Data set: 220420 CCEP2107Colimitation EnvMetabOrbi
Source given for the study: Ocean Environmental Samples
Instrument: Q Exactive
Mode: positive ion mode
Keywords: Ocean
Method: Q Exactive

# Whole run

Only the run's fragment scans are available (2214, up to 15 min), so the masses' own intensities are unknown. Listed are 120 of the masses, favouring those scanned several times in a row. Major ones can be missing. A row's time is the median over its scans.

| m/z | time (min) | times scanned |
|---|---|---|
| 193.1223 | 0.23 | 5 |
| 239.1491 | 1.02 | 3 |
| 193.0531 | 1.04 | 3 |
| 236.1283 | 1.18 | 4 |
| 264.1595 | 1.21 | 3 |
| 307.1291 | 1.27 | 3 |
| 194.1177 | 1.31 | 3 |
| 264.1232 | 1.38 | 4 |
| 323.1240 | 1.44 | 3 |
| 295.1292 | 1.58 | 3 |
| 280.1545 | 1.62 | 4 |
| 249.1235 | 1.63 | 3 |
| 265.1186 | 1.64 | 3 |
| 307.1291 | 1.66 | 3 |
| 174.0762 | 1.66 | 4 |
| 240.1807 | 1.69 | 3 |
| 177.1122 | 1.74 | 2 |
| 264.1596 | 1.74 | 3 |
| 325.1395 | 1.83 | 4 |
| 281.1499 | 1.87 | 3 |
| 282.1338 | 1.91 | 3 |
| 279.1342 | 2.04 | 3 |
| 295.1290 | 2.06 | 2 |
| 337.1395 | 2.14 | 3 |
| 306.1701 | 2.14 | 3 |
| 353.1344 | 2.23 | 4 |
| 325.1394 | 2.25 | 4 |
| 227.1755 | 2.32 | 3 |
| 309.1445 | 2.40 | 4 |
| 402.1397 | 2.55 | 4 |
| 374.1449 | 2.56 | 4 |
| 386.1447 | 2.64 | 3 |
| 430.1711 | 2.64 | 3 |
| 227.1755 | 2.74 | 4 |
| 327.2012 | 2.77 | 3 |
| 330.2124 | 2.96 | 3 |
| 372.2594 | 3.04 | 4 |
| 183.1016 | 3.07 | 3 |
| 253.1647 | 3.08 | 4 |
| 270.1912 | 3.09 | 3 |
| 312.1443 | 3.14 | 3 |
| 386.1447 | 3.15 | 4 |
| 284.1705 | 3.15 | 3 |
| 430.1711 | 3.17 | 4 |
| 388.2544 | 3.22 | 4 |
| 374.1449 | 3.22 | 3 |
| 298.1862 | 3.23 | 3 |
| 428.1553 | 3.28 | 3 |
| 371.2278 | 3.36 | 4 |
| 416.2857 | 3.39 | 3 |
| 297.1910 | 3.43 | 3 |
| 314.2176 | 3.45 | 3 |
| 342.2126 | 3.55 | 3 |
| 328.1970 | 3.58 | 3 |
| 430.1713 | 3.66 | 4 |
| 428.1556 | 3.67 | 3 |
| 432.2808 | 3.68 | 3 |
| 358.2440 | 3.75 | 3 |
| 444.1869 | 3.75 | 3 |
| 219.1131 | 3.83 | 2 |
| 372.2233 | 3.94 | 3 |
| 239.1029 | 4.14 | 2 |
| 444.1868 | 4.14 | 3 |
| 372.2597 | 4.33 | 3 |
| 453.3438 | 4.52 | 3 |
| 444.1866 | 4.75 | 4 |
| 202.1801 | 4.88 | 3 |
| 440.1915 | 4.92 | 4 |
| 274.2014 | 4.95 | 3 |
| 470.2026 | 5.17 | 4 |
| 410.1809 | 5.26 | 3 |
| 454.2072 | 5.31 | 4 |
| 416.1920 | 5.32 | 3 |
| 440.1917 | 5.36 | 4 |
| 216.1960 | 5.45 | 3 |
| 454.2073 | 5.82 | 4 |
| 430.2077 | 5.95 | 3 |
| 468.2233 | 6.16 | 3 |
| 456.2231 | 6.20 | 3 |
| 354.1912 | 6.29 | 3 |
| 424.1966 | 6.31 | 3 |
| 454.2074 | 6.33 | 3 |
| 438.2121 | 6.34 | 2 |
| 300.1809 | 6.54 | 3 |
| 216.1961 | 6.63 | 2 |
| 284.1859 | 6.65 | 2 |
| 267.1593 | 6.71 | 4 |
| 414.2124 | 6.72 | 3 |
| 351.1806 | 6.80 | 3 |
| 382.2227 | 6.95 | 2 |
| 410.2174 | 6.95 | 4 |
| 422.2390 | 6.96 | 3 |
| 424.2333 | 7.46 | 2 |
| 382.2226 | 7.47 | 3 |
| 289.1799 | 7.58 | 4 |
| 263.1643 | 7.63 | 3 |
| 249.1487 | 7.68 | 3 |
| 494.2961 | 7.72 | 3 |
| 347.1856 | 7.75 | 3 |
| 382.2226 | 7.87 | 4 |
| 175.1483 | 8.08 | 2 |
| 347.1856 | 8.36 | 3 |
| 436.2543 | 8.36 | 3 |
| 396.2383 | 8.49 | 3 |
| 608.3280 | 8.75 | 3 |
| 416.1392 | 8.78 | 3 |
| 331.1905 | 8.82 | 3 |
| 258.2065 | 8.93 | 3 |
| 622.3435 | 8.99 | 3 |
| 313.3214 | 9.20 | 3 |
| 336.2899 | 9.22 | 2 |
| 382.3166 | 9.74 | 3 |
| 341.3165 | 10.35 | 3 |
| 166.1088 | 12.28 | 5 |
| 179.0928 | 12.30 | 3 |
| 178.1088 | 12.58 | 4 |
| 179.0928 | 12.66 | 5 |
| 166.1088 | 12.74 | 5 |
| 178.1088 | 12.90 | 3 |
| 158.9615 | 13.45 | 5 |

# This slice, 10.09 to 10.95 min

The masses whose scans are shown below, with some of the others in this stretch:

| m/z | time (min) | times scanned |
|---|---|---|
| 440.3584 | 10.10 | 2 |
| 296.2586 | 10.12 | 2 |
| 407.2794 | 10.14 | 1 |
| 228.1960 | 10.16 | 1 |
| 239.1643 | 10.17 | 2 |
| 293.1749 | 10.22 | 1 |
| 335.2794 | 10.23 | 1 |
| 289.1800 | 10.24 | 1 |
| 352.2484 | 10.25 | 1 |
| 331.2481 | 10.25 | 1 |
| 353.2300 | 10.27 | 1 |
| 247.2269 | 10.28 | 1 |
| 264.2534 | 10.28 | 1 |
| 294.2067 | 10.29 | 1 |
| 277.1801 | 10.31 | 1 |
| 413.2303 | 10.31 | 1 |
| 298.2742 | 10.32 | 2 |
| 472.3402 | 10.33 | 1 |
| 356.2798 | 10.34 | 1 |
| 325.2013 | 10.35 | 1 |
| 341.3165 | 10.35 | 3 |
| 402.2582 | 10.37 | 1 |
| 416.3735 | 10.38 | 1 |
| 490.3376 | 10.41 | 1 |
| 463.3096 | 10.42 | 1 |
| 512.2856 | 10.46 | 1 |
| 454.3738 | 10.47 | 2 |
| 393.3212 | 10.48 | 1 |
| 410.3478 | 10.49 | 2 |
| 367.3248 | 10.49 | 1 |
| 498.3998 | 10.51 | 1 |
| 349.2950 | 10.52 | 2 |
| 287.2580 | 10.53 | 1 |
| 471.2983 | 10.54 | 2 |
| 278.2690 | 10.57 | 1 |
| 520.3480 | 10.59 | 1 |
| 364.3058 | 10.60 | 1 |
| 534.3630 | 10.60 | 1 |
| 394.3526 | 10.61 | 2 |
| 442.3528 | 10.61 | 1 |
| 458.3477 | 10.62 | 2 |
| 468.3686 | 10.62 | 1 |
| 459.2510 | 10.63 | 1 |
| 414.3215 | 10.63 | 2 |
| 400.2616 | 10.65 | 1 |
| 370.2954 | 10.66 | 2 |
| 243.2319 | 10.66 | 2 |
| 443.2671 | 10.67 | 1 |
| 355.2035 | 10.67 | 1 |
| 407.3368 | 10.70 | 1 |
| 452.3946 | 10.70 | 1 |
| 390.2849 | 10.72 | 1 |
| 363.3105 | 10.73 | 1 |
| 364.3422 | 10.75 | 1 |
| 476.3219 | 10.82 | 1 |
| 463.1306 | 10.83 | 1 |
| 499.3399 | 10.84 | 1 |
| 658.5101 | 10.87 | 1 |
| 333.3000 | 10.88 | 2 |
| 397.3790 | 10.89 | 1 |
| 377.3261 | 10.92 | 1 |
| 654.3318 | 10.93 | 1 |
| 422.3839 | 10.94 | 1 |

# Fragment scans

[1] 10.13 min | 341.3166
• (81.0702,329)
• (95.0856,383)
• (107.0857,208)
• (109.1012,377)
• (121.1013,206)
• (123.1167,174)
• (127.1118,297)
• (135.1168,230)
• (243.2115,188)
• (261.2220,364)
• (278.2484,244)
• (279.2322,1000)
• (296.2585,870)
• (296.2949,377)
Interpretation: Ion formula probably C20H41N2O2+. Another ion of the same compound would help confirm this. (p = 0.78).
Peak formulas, by exact mass: 296.2949: C19H38NO+ (loss of CH3NO) | 296.2585: C18H34NO2+ (loss of C2H7N) | 278.2484: C18H32NO+ | 135.1168: C10H15+ | 127.1118: C8H15O+ | 123.1167: C9H15+ | 121.1013: C9H13+ | 109.1012: C8H13+ | 107.0857: C8H11+ | 95.0856: C7H11+ | 81.0702: C6H9+

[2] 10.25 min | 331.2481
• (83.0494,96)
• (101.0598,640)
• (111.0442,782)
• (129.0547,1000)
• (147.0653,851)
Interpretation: Tentatively 1-O-decyl 6-O-(2-hydroxyethyl) hexanedioate, CCCCCCCCCCOC(=O)CCCCC(=O)OCCO or a related isomer (C18H34O5, [M+H]+). (p = 0.51). Class: Fatty Acyls.
Peak formulas, by exact mass: 147.0653: C6H11O4+ (loss of C12H24O) | 129.0547: C6H9O3+ | 111.0442: C6H7O2+ | 101.0598: C5H9O2+ | 83.0494: C5H7O+

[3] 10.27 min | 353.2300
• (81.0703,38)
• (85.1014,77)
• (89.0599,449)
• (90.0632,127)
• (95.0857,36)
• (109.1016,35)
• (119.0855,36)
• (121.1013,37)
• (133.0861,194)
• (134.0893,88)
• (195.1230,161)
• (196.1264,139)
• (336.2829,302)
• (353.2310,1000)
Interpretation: Comes out with scan 2, and together they fit one molecule, C18H34O5, as [M+H]+ there and [M+Na]+ here. That would make the ion C18H34NaO5+.
Peak formulas, by exact mass: 353.2310: C18H34NaO5+ (precursor) | 195.1230: C8H19O5+ (loss of C10H15Na) | 121.1013: C9H13+ | 119.0855: C9H11+ | 109.1016: C8H13+ | 95.0857: C7H11+ | 85.1014: C6H13+ | 81.0703: C6H9+

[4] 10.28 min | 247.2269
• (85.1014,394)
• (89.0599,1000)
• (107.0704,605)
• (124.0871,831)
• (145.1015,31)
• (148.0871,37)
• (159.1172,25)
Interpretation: Tentatively 2-(2-decoxyethoxy)ethanol, CCCCCCCCCCOCCOCCO or a related isomer (C14H30O3, [M+H]+). (p = 0.61). Class: Organooxygen compounds.
Peak formulas, by exact mass: 107.0704: C4H11O3+ (loss of C10H20) | 85.1014: C6H13+ (loss of C8H18O3)

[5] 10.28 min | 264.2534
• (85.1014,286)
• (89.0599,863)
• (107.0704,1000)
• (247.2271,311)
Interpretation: Appears at about the same time as scan 4, and together they fit one molecule, C14H30O3, as [M+H]+ there and [M+NH4]+ here. So this ion is probably C14H34NO3+.
Ranked candidates for C14H30O3 [M+NH4]+: 0.30 2-(2-decoxyethoxy)ethanol, CCCCCCCCCCOCCOCCO | 0.07 2-[2-(8-methylnonoxy)ethoxy]ethanol, CC(C)CCCCCCCOCCOCCO | 0.63 something else
Peak formulas, by exact mass: 247.2271: C14H31O3+ (loss of NH3) | 107.0704: C4H11O3+ (loss of C10H23N) | 85.1014: C6H13+

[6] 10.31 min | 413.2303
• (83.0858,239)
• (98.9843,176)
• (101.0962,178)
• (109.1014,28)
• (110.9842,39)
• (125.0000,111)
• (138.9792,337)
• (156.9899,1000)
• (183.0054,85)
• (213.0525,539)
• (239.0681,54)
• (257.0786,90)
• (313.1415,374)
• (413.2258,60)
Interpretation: Ion C18H38O8P+, likely [M+H]+ of C18H37O8P; structure open. (p = 0.95).
Ranked candidates for C18H37O8P [M+H]+: 0.17 CCCCOCCOP(=O)(OCCOCCCC)OCC(=O)OCCCC (in silico) | 0.83 something else
Peak formulas, by exact mass: 413.2258: C18H38O8P+ (precursor) | 313.1415: C12H26O7P+ (loss of C6H12O) | 257.0786: C8H18O7P+ (loss of C10H20O) | 239.0681: C8H16O6P+ (loss of C10H22O2) | 213.0525: C6H14O6P+ | 183.0054: C4H8O6P+ | 156.9899: C2H6O6P+ | 138.9792: C2H4O5P+ | 125.0000: C2H6O4P+ | 101.0962: C6H13O+ | 98.9843: H4O4P+ | 83.0858: C6H11+

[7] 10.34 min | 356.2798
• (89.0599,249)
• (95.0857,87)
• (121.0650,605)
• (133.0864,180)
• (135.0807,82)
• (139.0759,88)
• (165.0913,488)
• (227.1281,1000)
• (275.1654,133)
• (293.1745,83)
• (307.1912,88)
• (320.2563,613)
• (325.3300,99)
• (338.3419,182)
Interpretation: Ion C20H38NO4+, likely [M+NH4]+ of C20H34O4; structure open. (p = 0.92).
Ranked candidates for C20H34O4 [M+NH4]+: 0.49 CC(C)(C)CC(C)(C)c1ccc(OCCOCCOCCO)cc1 | 0.51 something else
Peak formulas, by exact mass: 227.1281: C12H19O4+ (loss of C8H19N) | 165.0913: C10H13O2+ | 139.0759: C8H11O2+ | 135.0807: C9H11O+ | 121.0650: C8H9O+ | 95.0857: C7H11+

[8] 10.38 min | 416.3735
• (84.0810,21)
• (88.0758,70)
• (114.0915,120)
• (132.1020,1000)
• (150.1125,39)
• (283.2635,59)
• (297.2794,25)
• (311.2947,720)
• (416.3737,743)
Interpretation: Ion formula C24H50NO4+; adduct and structure open. (p = 1.00).
Peak formulas, by exact mass: 416.3737: C24H50NO4+ (precursor) | 311.2947: C20H39O2+ (loss of C4H11NO2) | 283.2635: C18H35O2+ (loss of C6H15NO2) | 132.1020: C6H14NO2+ | 114.0915: C6H12NO+ | 88.0758: C4H10NO+

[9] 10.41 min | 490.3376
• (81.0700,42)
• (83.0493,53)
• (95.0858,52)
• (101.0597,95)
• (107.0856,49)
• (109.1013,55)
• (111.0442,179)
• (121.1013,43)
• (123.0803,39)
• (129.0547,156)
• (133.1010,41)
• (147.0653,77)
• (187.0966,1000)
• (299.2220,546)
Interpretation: Ion C25H48NO8+, likely [M+NH4]+ of C25H44O8; structure open. (p = 0.97).
Peak formulas, by exact mass: 299.2220: C17H31O4+ (loss of C8H17NO4) | 187.0966: C9H15O4+ | 147.0653: C6H11O4+ | 133.1010: C10H13+ | 129.0547: C6H9O3+ | 121.1013: C9H13+ | 111.0442: C6H7O2+ | 109.1013: C8H13+ | 107.0856: C8H11+ | 101.0597: C5H9O2+ | 95.0858: C7H11+ | 83.0493: C5H7O+ | 81.0700: C6H9+

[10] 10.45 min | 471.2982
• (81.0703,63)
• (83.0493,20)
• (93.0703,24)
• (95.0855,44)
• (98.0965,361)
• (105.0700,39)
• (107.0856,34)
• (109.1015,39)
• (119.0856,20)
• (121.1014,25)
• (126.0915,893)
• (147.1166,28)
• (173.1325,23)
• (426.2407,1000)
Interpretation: Ion C23H40FN4O5+; neutral C23H39FN4O5, RDBE 6; structure open.
Peak formulas, by exact mass: 426.2407: C21H33FN3O5+ (loss of C2H7N) | 126.0915: C7H12NO+ | 98.0965: C6H12N+ | 95.0855: C7H11+ | 81.0703: C6H9+

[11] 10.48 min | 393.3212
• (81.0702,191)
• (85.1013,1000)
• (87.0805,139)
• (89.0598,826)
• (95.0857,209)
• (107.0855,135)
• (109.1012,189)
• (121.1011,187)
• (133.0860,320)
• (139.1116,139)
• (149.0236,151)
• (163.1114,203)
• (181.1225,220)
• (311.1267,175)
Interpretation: Ion C21H45O6+, likely [M+H]+ of C21H44O6; structure open. (p = 0.93).
Peak formulas, by exact mass: 181.1225: C11H17O2+ | 163.1114: C11H15O+ | 139.1116: C9H15O+ | 121.1011: C9H13+ | 109.1012: C8H13+ | 107.0855: C8H11+ | 95.0857: C7H11+ | 87.0805: C5H11O+ | 85.1013: C6H13+ | 81.0702: C6H9+

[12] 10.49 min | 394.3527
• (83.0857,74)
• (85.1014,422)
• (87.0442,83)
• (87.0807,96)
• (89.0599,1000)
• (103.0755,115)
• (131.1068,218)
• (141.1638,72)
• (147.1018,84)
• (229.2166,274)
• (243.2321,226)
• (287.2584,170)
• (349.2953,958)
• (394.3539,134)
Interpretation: Ion C21H48NO5+, likely [M+NH4]+ of C21H44O5; structure open. (p = 0.91).
Peak formulas, by exact mass: 394.3539: C21H48NO5+ (precursor) | 349.2953: C19H41O5+ (loss of C2H7N) | 147.1018: C7H15O3+ | 141.1638: C10H21+ | 131.1068: C7H15O2+ | 103.0755: C5H11O2+ | 87.0807: C5H11O+ | 87.0442: C4H7O2+ | 85.1014: C6H13+ | 83.0857: C6H11+

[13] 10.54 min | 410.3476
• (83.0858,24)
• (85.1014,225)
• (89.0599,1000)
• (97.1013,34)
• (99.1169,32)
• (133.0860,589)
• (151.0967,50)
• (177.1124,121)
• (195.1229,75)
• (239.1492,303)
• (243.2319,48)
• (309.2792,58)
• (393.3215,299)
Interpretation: Appears at about the same time as scan 11, and together they fit one molecule, C21H44O6, as [M+H]+ there and [M+NH4]+ here. Tentatively 2-[2-[2-[2-(2-undecoxyethoxy)ethoxy]ethoxy]ethoxy]ethanol, CCCCCCCCCCCOCCOCCOCCOCCOCCO or a related isomer (C21H44O6, [M+NH4]+). (p = 0.66).
Peak formulas, by exact mass: 393.3215: C21H45O6+ (loss of NH3) | 309.2792: C20H37O2+ | 239.1492: C10H23O6+ (loss of C11H25N) | 195.1229: C8H19O5+ | 151.0967: C6H15O4+ | 85.1014: C6H13+

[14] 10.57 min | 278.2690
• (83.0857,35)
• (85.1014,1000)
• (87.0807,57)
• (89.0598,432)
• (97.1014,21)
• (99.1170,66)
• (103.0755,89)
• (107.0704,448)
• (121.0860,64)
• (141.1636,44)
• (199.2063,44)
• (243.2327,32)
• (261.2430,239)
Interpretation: Ion C15H36NO3+, likely [M+NH4]+ of C15H32O3; structure open. (p = 0.93). Class: Organooxygen compounds.
Ranked candidates for C15H32O3 [M+NH4]+: 0.40 2-(2-undecoxyethoxy)ethanol, CCCCCCCCCCCOCCOCCO | 0.05 2-[2-(9-methyldecoxy)ethoxy]ethanol, CC(C)CCCCCCCCOCCOCCO | 0.55 something else
Peak formulas, by exact mass: 261.2430: C15H33O3+ (loss of NH3) | 199.2063: C13H27O+ | 141.1636: C10H21+ | 121.0860: C5H13O3+ (loss of C10H23N) | 107.0704: C4H11O3+ (loss of C11H25N) | 103.0755: C5H11O2+ | 99.1170: C7H15+ | 87.0807: C5H11O+ | 85.1014: C6H13+

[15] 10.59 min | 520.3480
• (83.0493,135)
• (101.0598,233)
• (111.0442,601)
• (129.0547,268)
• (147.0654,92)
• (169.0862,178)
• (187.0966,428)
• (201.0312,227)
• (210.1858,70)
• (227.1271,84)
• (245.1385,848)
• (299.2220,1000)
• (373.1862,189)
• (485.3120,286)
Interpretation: Ion C26H50NO9+, likely [M+NH4]+ of C26H46O9; structure open. (p = 0.99).
Peak formulas, by exact mass: 485.3120: C26H45O8+ (loss of H2O + NH3) | 299.2220: C17H31O4+ | 245.1385: C12H21O5+ | 227.1271: C12H19O4+ | 210.1858: C13H24NO+ | 187.0966: C9H15O4+ | 169.0862: C9H13O3+ | 147.0654: C6H11O4+ | 129.0547: C6H9O3+ | 111.0442: C6H7O2+ | 101.0598: C5H9O2+ | 83.0493: C5H7O+

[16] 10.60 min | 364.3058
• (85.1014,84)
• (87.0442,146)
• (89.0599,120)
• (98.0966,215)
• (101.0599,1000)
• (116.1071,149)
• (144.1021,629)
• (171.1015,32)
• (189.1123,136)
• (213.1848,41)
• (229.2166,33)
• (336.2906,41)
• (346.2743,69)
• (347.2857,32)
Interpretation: Ion formula C19H42NO5+; adduct and structure open. (p = 0.99).
Peak formulas, by exact mass: 189.1123: C9H17O4+ | 101.0599: C5H9O2+ | 87.0442: C4H7O2+ | 85.1014: C6H13+

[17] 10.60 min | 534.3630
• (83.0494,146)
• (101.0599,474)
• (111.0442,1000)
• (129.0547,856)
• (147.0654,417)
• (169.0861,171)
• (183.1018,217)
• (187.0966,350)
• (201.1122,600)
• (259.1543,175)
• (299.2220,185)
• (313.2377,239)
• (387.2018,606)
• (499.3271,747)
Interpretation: Ion C27H52NO9+, likely [M+NH4]+ of C27H48O9; structure open. (p = 0.93).
Peak formulas, by exact mass: 499.3271: C27H47O8+ (loss of H2O + NH3) | 313.2377: C18H33O4+ | 299.2220: C17H31O4+ | 259.1543: C13H23O5+ | 201.1122: C10H17O4+ | 187.0966: C9H15O4+ | 183.1018: C10H15O3+ | 169.0861: C9H13O3+ | 147.0654: C6H11O4+ | 129.0547: C6H9O3+ | 111.0442: C6H7O2+ | 101.0599: C5H9O2+ | 83.0494: C5H7O+

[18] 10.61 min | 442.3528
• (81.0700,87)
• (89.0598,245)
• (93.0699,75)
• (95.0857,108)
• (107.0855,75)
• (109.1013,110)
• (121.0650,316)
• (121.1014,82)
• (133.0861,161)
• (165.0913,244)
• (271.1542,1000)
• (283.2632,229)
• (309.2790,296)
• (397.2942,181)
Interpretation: Ion formula C25H48NO5+; adduct and structure open. (p = 1.00).
Peak formulas, by exact mass: 397.2942: C23H41O5+ (loss of C2H7N) | 309.2790: C20H37O2+ (loss of C5H11NO3) | 283.2632: C18H35O2+ (loss of C7H13NO3) | 271.1542: C14H23O5+ (loss of C11H25N) | 165.0913: C10H13O2+ | 121.1014: C9H13+ | 121.0650: C8H9O+ | 109.1013: C8H13+ | 107.0855: C8H11+ | 95.0857: C7H11+ | 93.0699: C7H9+ | 81.0700: C6H9+

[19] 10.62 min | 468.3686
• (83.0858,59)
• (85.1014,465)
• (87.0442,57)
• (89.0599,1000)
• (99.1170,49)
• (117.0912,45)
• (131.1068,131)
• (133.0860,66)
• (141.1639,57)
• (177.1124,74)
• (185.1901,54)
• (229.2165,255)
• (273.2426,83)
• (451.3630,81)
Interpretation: Ion formula C27H50NO5+; adduct and structure open. (p = 0.92).
Peak formulas, by exact mass: 273.2426: C16H33O3+ (loss of C11H17NO2) | 229.2165: C14H29O2+ | 185.1901: C12H25O+ | 141.1639: C10H21+ | 131.1068: C7H15O2+ | 117.0912: C6H13O2+ | 99.1170: C7H15+ | 87.0442: C4H7O2+ | 85.1014: C6H13+ | 83.0858: C6H11+

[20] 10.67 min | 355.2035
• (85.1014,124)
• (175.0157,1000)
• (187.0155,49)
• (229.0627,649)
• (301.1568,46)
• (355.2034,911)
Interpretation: Ion C19H32O4P+, likely [M+H]+ of C19H31O4P; structure open. (p = 0.93).
Peak formulas, by exact mass: 355.2034: C19H32O4P+ (precursor) | 301.1568: C15H26O4P+ (loss of C4H6) | 229.0627: C10H14O4P+ (loss of C9H18) | 187.0155: C7H8O4P+ (loss of C12H24) | 175.0157: C6H8O4P+ (loss of C13H24) | 85.1014: C6H13+

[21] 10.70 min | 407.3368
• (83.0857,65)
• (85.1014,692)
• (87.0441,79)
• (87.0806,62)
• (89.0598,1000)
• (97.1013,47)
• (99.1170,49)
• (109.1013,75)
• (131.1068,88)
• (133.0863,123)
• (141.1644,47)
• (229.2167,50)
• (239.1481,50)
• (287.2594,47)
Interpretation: Ion C22H47O6+, likely [M+H]+ of C22H46O6; structure open. (p = 0.97). Class: Organooxygen compounds.
Peak formulas, by exact mass: 287.2594: C17H35O3+ (loss of C5H12O3) | 229.2167: C14H29O2+ (loss of C8H18O4) | 141.1644: C10H21+ | 131.1068: C7H15O2+ | 109.1013: C8H13+ | 99.1170: C7H15+ | 97.1013: C7H13+ | 87.0806: C5H11O+ | 87.0441: C4H7O2+ | 85.1014: C6H13+ | 83.0857: C6H11+

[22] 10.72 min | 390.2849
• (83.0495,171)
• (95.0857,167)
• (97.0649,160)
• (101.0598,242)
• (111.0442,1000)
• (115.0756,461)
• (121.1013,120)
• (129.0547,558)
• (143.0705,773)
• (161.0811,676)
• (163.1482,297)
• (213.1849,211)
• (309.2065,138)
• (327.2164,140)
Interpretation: Ion C20H40NO6+, likely [M+NH4]+ of C20H36O6; structure open. (p = 0.99).
Peak formulas, by exact mass: 327.2164: C18H31O5+ | 309.2065: C18H29O4+ | 213.1849: C13H25O2+ (loss of C7H15NO4) | 163.1482: C12H19+ | 161.0811: C7H13O4+ | 143.0705: C7H11O3+ | 129.0547: C6H9O3+ | 121.1013: C9H13+ | 115.0756: C6H11O2+ | 111.0442: C6H7O2+ | 101.0598: C5H9O2+ | 97.0649: C6H9O+ | 95.0857: C7H11+ | 83.0495: C5H7O+

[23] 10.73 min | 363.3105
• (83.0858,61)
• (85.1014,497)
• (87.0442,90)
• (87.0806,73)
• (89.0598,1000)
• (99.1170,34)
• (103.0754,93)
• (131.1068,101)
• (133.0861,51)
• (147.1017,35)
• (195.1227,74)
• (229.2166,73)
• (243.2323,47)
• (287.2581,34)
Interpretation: Ion C20H43O5+, likely [M+H]+ of C20H42O5; structure open. (p = 0.99).
Peak formulas, by exact mass: 243.2323: C15H31O2+ (loss of C5H12O3) | 229.2166: C14H29O2+ (loss of C6H14O3) | 195.1227: C8H19O5+ (loss of C12H24) | 131.1068: C7H15O2+ | 103.0754: C5H11O2+ | 87.0806: C5H11O+ | 87.0442: C4H7O2+ | 85.1014: C6H13+ | 83.0858: C6H11+

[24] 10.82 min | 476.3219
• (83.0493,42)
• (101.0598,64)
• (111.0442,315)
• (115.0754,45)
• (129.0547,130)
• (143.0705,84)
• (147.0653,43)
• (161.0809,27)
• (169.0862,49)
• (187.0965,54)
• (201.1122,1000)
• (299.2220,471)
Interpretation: Ion C24H46NO8+, likely [M+NH4]+ of C24H42O8; structure open. (p = 0.99).
Peak formulas, by exact mass: 299.2220: C17H31O4+ (loss of C7H15NO4) | 201.1122: C10H17O4+ | 187.0965: C9H15O4+ | 169.0862: C9H13O3+ | 147.0653: C6H11O4+ | 143.0705: C7H11O3+ | 129.0547: C6H9O3+ | 115.0754: C6H11O2+ | 111.0442: C6H7O2+ | 101.0598: C5H9O2+ | 83.0493: C5H7O+

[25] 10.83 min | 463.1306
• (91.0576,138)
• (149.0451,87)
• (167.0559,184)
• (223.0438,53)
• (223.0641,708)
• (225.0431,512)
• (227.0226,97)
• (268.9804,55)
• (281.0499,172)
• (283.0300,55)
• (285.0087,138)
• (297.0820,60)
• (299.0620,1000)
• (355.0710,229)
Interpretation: Level 2: C23H25F3N2O5S | [M+H-2H2O]+ | c12cccc(S(=O)(=O)N3C(C)CN(c4ccc(OC(F)(F)F)cc4)CC3C)c1CC(C(=O)O)C2.
Peak formulas, by exact mass: 355.0710: C19H13F2N2OS+ (loss of C4H9FO2) | 299.0620: C16H13NO3S+• | 297.0820: C20H10FN2+ | 281.0499: C16H11NO2S+• | 91.0576: C4H11S+

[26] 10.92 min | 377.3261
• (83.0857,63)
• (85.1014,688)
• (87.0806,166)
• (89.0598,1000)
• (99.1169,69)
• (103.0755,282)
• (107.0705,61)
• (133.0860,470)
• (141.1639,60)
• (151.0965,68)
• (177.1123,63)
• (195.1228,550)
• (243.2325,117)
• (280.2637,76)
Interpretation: Ion formula C21H45O5+; adduct and structure open. (p = 1.00).
Peak formulas, by exact mass: 243.2325: C15H31O2+ (loss of C6H14O3) | 195.1228: C8H19O5+ (loss of C13H26) | 151.0965: C6H15O4+ | 141.1639: C10H21+ | 107.0705: C4H11O3+ | 103.0755: C5H11O2+ | 99.1169: C7H15+ | 87.0806: C5H11O+ | 85.1014: C6H13+ | 83.0857: C6H11+

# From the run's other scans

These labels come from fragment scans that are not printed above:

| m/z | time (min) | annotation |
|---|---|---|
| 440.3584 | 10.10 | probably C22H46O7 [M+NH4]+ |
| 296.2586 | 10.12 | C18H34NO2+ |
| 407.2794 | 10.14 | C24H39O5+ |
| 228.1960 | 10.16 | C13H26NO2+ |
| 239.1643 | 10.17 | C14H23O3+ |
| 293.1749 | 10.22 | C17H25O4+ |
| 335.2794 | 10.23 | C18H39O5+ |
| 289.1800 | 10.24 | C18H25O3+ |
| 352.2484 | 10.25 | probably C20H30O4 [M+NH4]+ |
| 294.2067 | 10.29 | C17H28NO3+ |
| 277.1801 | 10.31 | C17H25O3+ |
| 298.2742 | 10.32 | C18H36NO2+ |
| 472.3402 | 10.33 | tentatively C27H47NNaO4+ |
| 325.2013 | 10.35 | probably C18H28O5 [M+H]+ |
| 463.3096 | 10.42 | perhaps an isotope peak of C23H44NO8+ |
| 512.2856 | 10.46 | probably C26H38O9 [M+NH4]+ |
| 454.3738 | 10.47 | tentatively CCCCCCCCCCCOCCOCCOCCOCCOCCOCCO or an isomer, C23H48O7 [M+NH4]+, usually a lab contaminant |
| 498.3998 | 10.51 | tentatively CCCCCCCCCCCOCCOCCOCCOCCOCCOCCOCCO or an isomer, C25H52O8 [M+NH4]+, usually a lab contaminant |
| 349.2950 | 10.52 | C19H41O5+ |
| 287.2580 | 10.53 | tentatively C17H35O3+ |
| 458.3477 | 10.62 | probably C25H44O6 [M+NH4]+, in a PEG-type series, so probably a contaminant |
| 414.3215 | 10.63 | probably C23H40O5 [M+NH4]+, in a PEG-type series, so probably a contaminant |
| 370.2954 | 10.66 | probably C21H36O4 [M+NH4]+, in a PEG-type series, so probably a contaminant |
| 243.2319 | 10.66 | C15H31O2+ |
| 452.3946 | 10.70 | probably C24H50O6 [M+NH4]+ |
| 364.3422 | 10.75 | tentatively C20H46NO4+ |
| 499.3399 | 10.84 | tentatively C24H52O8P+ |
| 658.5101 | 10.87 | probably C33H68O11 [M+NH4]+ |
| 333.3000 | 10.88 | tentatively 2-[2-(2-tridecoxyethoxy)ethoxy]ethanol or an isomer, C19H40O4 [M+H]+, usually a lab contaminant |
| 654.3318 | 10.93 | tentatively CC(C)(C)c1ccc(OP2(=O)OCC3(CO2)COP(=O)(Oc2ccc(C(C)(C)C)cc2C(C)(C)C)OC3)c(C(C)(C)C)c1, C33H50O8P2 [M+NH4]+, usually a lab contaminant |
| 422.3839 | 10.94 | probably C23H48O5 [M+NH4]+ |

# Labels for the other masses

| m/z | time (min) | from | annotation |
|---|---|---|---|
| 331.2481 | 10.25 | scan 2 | tentatively 1-O-decyl 6-O-(2-hydroxyethyl) hexanedioate or an isomer, C18H34O5 [M+H]+, usually a lab contaminant |
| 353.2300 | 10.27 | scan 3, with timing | probably [M+Na]+ of the molecule that gives 331.2481 (tentatively 1-O-decyl 6-O-(2-hydroxyethyl) hexanedioate or an isomer), usually a lab contaminant |
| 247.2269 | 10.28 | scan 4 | tentatively 2-(2-decoxyethoxy)ethanol or an isomer, C14H30O3 [M+H]+, usually a lab contaminant |
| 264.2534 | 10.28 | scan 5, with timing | probably [M+NH4]+ of the molecule that gives 247.2269 (tentatively 2-(2-decoxyethoxy)ethanol or an isomer), usually a lab contaminant |
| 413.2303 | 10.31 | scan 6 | probably C18H37O8P [M+H]+ |
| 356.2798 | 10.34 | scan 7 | probably C20H34O4 [M+NH4]+ |
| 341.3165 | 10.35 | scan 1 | tentatively C20H41N2O2+ |
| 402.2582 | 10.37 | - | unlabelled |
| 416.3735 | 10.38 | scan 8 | C24H50NO4+ |
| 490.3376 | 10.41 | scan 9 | probably C25H44O8 [M+NH4]+ |
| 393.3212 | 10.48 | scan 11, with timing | probably [M+H]+ of the molecule that gives 410.3478 (C21H44O6), usually a lab contaminant |
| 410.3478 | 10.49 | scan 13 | tentatively 2-[2-[2-[2-(2-undecoxyethoxy)ethoxy]ethoxy]ethoxy]ethanol or an isomer, C21H44O6 [M+NH4]+, usually a lab contaminant |
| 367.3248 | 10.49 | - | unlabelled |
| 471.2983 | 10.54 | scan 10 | C23H40FN4O5+ |
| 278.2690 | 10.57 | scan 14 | probably C15H32O3 [M+NH4]+ |
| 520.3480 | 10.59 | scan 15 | probably C26H46O9 [M+NH4]+ |
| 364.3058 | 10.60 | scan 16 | C19H42NO5+ |
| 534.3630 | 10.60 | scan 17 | probably C27H48O9 [M+NH4]+ |
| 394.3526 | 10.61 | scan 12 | probably C21H44O5 [M+NH4]+ |
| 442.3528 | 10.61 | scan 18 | C25H48NO5+ |
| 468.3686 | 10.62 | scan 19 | C27H50NO5+ |
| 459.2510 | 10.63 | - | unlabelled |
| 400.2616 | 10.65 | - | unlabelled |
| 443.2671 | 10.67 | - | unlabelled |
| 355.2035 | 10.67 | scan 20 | probably C19H31O4P [M+H]+ |
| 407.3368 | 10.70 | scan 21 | probably C22H46O6 [M+H]+ |
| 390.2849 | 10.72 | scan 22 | probably C20H36O6 [M+NH4]+ |
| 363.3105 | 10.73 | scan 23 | probably C20H42O5 [M+H]+ |
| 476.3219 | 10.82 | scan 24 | probably C24H42O8 [M+NH4]+ |
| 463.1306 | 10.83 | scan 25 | putatively CC1CN(c2ccc(OC(F)(F)F)cc2)CC(C)N1S(=O)(=O)c1cccc2c1CC(C(=O)O)C2, C23H25F3N2O5S [M+H-2H2O]+ |
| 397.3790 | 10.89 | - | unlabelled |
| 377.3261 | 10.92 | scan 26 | C21H45O5+ |

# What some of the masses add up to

- At 10.25 min, 2 masses probably come from one molecule, tentatively 1-O-decyl 6-O-(2-hydroxyethyl) hexanedioate or an isomer (C18H34O5), usually a lab contaminant: 331.2481 [M+H]+ and 353.2300 [M+Na]+.
- At 10.28 min, 2 masses probably come from one molecule, tentatively 2-(2-decoxyethoxy)ethanol or an isomer (C14H30O3), usually a lab contaminant: 247.2269 [M+H]+ and 264.2534 [M+NH4]+.
- At 10.49 min, 2 masses probably come from one molecule, tentatively 2-[2-[2-[2-(2-undecoxyethoxy)ethoxy]ethoxy]ethoxy]ethanol or an isomer (C21H44O6), usually a lab contaminant: 410.3478 [M+NH4]+ and 393.3212 [M+H]+.